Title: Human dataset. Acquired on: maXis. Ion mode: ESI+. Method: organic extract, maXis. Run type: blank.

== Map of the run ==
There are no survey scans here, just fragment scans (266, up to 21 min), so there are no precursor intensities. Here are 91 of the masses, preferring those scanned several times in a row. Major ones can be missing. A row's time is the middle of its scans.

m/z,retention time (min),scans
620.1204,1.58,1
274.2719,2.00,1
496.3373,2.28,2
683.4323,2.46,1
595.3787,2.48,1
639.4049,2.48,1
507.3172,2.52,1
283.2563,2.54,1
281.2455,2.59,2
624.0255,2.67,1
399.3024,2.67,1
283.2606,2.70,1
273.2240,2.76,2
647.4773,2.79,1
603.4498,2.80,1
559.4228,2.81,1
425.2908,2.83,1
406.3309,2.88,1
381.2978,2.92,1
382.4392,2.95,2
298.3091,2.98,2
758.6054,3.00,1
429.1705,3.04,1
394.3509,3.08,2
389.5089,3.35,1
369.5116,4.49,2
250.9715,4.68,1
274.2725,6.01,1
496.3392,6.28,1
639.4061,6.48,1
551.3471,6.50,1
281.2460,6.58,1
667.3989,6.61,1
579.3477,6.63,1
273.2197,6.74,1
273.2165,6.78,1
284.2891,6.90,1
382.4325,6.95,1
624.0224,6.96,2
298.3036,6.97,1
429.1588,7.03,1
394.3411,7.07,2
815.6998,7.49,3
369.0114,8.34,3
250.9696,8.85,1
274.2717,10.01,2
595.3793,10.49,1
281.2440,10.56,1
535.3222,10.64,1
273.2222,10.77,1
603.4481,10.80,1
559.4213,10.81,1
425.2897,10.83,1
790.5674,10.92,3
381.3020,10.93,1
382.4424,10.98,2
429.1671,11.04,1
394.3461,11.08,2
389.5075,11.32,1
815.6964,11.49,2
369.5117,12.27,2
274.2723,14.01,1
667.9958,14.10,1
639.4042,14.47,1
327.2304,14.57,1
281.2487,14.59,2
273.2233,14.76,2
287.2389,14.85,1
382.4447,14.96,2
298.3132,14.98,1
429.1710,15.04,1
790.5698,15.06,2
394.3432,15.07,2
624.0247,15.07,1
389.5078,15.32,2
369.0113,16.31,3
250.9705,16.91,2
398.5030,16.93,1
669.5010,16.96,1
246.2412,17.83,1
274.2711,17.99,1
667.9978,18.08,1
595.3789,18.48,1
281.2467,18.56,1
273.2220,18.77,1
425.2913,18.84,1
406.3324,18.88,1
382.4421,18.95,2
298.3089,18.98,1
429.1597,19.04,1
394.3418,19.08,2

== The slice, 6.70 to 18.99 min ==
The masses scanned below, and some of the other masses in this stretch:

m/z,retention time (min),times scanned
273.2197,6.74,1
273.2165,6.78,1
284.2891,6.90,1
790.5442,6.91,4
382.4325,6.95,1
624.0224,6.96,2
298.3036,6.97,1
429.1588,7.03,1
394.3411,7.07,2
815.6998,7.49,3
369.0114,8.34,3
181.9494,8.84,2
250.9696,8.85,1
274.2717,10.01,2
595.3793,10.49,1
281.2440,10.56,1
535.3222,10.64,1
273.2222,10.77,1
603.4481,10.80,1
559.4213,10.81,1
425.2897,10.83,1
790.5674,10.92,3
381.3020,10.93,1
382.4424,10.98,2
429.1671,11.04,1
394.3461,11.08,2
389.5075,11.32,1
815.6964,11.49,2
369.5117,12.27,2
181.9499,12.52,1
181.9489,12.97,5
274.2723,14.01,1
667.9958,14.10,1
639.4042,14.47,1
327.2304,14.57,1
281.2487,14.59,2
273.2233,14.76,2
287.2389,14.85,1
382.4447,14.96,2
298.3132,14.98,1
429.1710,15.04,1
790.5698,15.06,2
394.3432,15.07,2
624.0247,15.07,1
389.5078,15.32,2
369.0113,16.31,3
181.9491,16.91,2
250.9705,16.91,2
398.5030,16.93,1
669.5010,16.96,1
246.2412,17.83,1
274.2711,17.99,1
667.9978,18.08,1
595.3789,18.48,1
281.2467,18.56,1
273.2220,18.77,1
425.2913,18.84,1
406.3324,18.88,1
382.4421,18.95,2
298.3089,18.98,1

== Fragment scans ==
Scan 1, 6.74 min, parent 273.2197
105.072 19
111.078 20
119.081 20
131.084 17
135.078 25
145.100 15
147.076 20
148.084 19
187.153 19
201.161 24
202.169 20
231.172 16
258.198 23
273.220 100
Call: Best ion formula, uncertain: C19H29O+. Much of the strong signal is not assigned to this ion.

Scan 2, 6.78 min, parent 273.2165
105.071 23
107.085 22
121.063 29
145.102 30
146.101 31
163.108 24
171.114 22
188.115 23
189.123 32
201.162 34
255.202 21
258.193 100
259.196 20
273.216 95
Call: No confident match or formula.

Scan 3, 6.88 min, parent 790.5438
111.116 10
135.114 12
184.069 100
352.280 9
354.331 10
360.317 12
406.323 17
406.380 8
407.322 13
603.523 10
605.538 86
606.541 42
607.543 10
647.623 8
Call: By mass alone: 111.116 C8H15+.

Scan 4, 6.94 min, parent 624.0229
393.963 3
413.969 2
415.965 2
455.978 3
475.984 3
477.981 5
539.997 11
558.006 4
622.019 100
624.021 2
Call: Reads as inorganic or metal-containing ion. This scan alone may not settle the call. Confidence 0.77.

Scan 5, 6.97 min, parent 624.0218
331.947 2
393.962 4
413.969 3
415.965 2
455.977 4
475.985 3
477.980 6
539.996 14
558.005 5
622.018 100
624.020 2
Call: Reads as inorganic or metal-containing ion. This scan alone may not settle the call. Confidence 0.78.

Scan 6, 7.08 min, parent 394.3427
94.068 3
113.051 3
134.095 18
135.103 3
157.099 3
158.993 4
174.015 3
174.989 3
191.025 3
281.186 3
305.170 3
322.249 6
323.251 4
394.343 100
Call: Best ion formula, uncertain: C28H44N+. This scan alone may not settle the call.

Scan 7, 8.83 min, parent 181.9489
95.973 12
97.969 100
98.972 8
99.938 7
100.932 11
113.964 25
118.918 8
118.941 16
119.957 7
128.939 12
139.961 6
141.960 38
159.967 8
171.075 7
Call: Reads as inorganic or metal-containing ion. Confidence 0.80.

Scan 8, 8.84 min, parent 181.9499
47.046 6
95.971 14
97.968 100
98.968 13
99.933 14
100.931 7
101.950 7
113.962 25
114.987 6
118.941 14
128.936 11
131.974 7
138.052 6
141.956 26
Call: Reads as inorganic or metal-containing ion. Confidence 0.80.

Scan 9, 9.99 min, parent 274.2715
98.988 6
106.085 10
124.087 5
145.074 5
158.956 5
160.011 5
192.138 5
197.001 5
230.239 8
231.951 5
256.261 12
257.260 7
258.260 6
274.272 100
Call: Best ion formula, uncertain: C16H36NO2+. This scan alone may not settle the call.

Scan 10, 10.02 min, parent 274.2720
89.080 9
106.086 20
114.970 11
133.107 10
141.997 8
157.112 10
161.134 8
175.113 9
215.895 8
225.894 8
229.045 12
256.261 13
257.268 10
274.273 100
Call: Best ion formula, uncertain: C16H36NO2+. This scan alone may not settle the call.

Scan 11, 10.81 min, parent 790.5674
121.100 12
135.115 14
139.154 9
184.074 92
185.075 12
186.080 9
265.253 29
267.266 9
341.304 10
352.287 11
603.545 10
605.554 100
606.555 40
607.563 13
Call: No annotation.

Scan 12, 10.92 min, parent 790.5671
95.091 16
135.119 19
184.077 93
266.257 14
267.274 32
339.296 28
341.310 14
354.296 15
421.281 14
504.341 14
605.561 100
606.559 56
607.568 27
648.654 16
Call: No annotation.

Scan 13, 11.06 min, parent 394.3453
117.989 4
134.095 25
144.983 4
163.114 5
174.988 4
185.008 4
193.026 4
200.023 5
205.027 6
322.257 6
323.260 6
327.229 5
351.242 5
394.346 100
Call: Best ion formula, uncertain: C28H44N+. This spectrum alone may not be enough to confirm it.

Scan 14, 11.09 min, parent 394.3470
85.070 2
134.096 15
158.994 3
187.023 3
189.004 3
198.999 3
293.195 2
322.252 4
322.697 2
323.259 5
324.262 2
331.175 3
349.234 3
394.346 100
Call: Tentatively DODPA, CC(C)(C)CC(C)(C)c1ccc(Nc2ccc(C(C)(C)CC(C)(C)C)cc2)cc1 or a related isomer (C28H43N, [M+H]+).

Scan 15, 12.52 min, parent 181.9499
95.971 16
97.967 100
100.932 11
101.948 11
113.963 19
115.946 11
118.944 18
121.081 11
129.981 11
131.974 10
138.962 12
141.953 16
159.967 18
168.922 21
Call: Reads as inorganic or metal-containing ion. This scan alone may not settle the call. Confidence 0.77.

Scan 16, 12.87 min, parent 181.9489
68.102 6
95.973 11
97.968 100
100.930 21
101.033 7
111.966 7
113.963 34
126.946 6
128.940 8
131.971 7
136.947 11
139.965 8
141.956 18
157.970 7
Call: Reads as inorganic or metal-containing ion. Confidence 0.80.

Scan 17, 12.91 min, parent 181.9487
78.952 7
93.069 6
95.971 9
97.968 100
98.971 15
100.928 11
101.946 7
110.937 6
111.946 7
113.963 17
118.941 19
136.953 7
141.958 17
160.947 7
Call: Reads as inorganic or metal-containing ion. This scan alone may not settle the call. Confidence 0.77.

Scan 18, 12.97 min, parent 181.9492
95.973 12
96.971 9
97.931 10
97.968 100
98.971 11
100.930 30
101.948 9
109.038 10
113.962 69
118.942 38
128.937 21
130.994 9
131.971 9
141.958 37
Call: Reads as inorganic or metal-containing ion. Confidence 0.80.

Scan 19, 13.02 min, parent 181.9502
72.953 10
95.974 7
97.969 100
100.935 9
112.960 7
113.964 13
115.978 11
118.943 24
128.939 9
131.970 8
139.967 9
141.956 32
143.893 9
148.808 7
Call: Reads as inorganic or metal-containing ion. Confidence 0.80.

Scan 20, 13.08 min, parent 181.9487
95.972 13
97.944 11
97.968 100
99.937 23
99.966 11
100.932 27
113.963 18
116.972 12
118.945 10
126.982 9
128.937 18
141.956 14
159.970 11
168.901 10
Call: Reads as inorganic or metal-containing ion. Confidence 0.80.

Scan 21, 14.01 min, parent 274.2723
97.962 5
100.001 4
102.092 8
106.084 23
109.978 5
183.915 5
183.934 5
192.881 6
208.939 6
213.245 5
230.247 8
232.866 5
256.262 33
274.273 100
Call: Best ion formula, uncertain: C16H36NO2+.

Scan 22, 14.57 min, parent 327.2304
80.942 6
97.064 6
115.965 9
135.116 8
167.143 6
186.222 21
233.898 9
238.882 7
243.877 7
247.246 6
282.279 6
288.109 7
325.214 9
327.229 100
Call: Best ion formula, uncertain: C22H31O2+.

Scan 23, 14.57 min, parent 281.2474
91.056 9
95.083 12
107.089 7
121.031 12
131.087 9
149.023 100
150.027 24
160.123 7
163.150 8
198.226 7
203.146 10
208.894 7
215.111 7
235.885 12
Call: Best ion formula, uncertain: C18H33O2+. Much of the strong signal is not assigned to this ion.

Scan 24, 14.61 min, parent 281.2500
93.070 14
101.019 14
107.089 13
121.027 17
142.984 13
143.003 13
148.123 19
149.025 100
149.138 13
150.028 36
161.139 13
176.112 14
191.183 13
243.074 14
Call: By mass alone: 93.070 C7H9+.

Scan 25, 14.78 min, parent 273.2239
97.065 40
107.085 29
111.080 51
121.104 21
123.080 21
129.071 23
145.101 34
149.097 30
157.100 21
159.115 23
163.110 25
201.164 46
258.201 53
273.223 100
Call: No confident match or formula.

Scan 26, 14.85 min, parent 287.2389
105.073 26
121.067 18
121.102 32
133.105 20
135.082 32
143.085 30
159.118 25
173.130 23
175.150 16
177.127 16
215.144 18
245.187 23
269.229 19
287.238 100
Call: Composition C20H31O+; not identified further. This scan alone may not settle the call.

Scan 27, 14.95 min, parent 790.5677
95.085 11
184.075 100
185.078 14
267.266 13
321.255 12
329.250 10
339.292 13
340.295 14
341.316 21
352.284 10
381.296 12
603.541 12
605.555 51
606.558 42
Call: By mass alone: 95.085 C7H11+.

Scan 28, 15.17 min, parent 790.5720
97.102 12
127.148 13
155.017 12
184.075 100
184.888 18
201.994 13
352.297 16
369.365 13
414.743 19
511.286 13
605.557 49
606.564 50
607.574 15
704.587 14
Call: A weak lead: PC O-38:6;O, C46H82NO8P, [M+H-H2O]+.

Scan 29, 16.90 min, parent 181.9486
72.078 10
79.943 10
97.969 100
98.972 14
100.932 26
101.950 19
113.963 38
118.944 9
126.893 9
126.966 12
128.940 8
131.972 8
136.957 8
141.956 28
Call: Reads as inorganic or metal-containing ion. This scan alone may not settle the call. Confidence 0.78.

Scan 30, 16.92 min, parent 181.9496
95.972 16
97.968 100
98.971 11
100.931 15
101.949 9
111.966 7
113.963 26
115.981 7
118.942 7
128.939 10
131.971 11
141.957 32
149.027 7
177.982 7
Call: Reads as inorganic or metal-containing ion. Confidence 0.80.

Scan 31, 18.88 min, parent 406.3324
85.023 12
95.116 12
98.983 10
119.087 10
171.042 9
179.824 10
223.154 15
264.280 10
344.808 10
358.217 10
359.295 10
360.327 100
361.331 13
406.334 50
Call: Best ion formula, uncertain: C25H44NO3+. Confidence 0.61.
Peak assignments:
  406.334: C25H44NO3+ precursor
  360.327: C24H42NO+
  359.295: C24H39O2+

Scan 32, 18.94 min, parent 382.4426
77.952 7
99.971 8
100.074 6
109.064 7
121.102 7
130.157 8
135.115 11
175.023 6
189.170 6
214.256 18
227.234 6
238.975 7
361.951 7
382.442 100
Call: By mass alone: 121.102 C9H13+.

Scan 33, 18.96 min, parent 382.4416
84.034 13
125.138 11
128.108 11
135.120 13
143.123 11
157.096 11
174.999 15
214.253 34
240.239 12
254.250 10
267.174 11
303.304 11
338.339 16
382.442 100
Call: By mass alone: 128.108 C7H14NO+.

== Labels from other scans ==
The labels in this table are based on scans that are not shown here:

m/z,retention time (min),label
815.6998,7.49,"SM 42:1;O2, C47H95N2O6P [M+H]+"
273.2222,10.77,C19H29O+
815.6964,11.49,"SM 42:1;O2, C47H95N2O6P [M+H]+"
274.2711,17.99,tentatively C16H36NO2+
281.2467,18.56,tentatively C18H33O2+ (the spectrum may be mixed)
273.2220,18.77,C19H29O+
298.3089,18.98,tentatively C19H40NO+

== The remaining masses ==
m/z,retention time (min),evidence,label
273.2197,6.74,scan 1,tentatively C19H29O+ (the spectrum may be mixed)
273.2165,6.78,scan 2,unknown
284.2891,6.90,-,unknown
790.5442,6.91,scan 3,unknown
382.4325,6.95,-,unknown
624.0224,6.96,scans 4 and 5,probably an inorganic or metal-containing ion
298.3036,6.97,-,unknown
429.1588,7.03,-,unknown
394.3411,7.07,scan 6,tentatively C28H44N+
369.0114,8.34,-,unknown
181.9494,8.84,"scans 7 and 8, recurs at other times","probably an inorganic or metal-containing ion (perhaps background, or a peak's tail)"
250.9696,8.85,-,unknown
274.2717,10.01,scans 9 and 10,tentatively C16H36NO2+
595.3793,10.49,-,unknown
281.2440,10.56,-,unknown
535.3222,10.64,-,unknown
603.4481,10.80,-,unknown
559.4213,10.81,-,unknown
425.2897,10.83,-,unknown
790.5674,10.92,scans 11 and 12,unknown
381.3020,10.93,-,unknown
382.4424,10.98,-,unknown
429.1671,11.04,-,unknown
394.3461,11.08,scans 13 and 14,"tentatively DODPA or an isomer, C28H43N [M+H]+, usually a lab contaminant"
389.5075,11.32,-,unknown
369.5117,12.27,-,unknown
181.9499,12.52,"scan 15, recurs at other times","probably an inorganic or metal-containing ion (perhaps background, or a peak's tail)"
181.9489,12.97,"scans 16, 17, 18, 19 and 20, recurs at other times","probably an inorganic or metal-containing ion (perhaps background, or a peak's tail)"
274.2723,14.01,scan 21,tentatively C16H36NO2+
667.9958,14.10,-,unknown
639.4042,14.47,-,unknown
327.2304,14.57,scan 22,tentatively C22H31O2+
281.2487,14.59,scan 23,tentatively C18H33O2+ (the spectrum may be mixed)
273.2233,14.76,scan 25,unknown
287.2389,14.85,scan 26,probably C20H31O+
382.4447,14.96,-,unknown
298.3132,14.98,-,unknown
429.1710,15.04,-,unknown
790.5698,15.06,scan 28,"tentatively PC O-38:6;O, C46H82NO8P [M+H-H2O]+"
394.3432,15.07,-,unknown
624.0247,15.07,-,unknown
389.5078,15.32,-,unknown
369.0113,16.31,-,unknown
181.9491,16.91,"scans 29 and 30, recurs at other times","probably an inorganic or metal-containing ion (perhaps background, or a peak's tail)"
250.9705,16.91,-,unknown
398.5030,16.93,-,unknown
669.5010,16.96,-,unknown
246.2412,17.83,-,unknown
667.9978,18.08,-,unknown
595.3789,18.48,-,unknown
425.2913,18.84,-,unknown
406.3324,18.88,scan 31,tentatively C25H44NO3+
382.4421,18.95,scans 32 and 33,unknown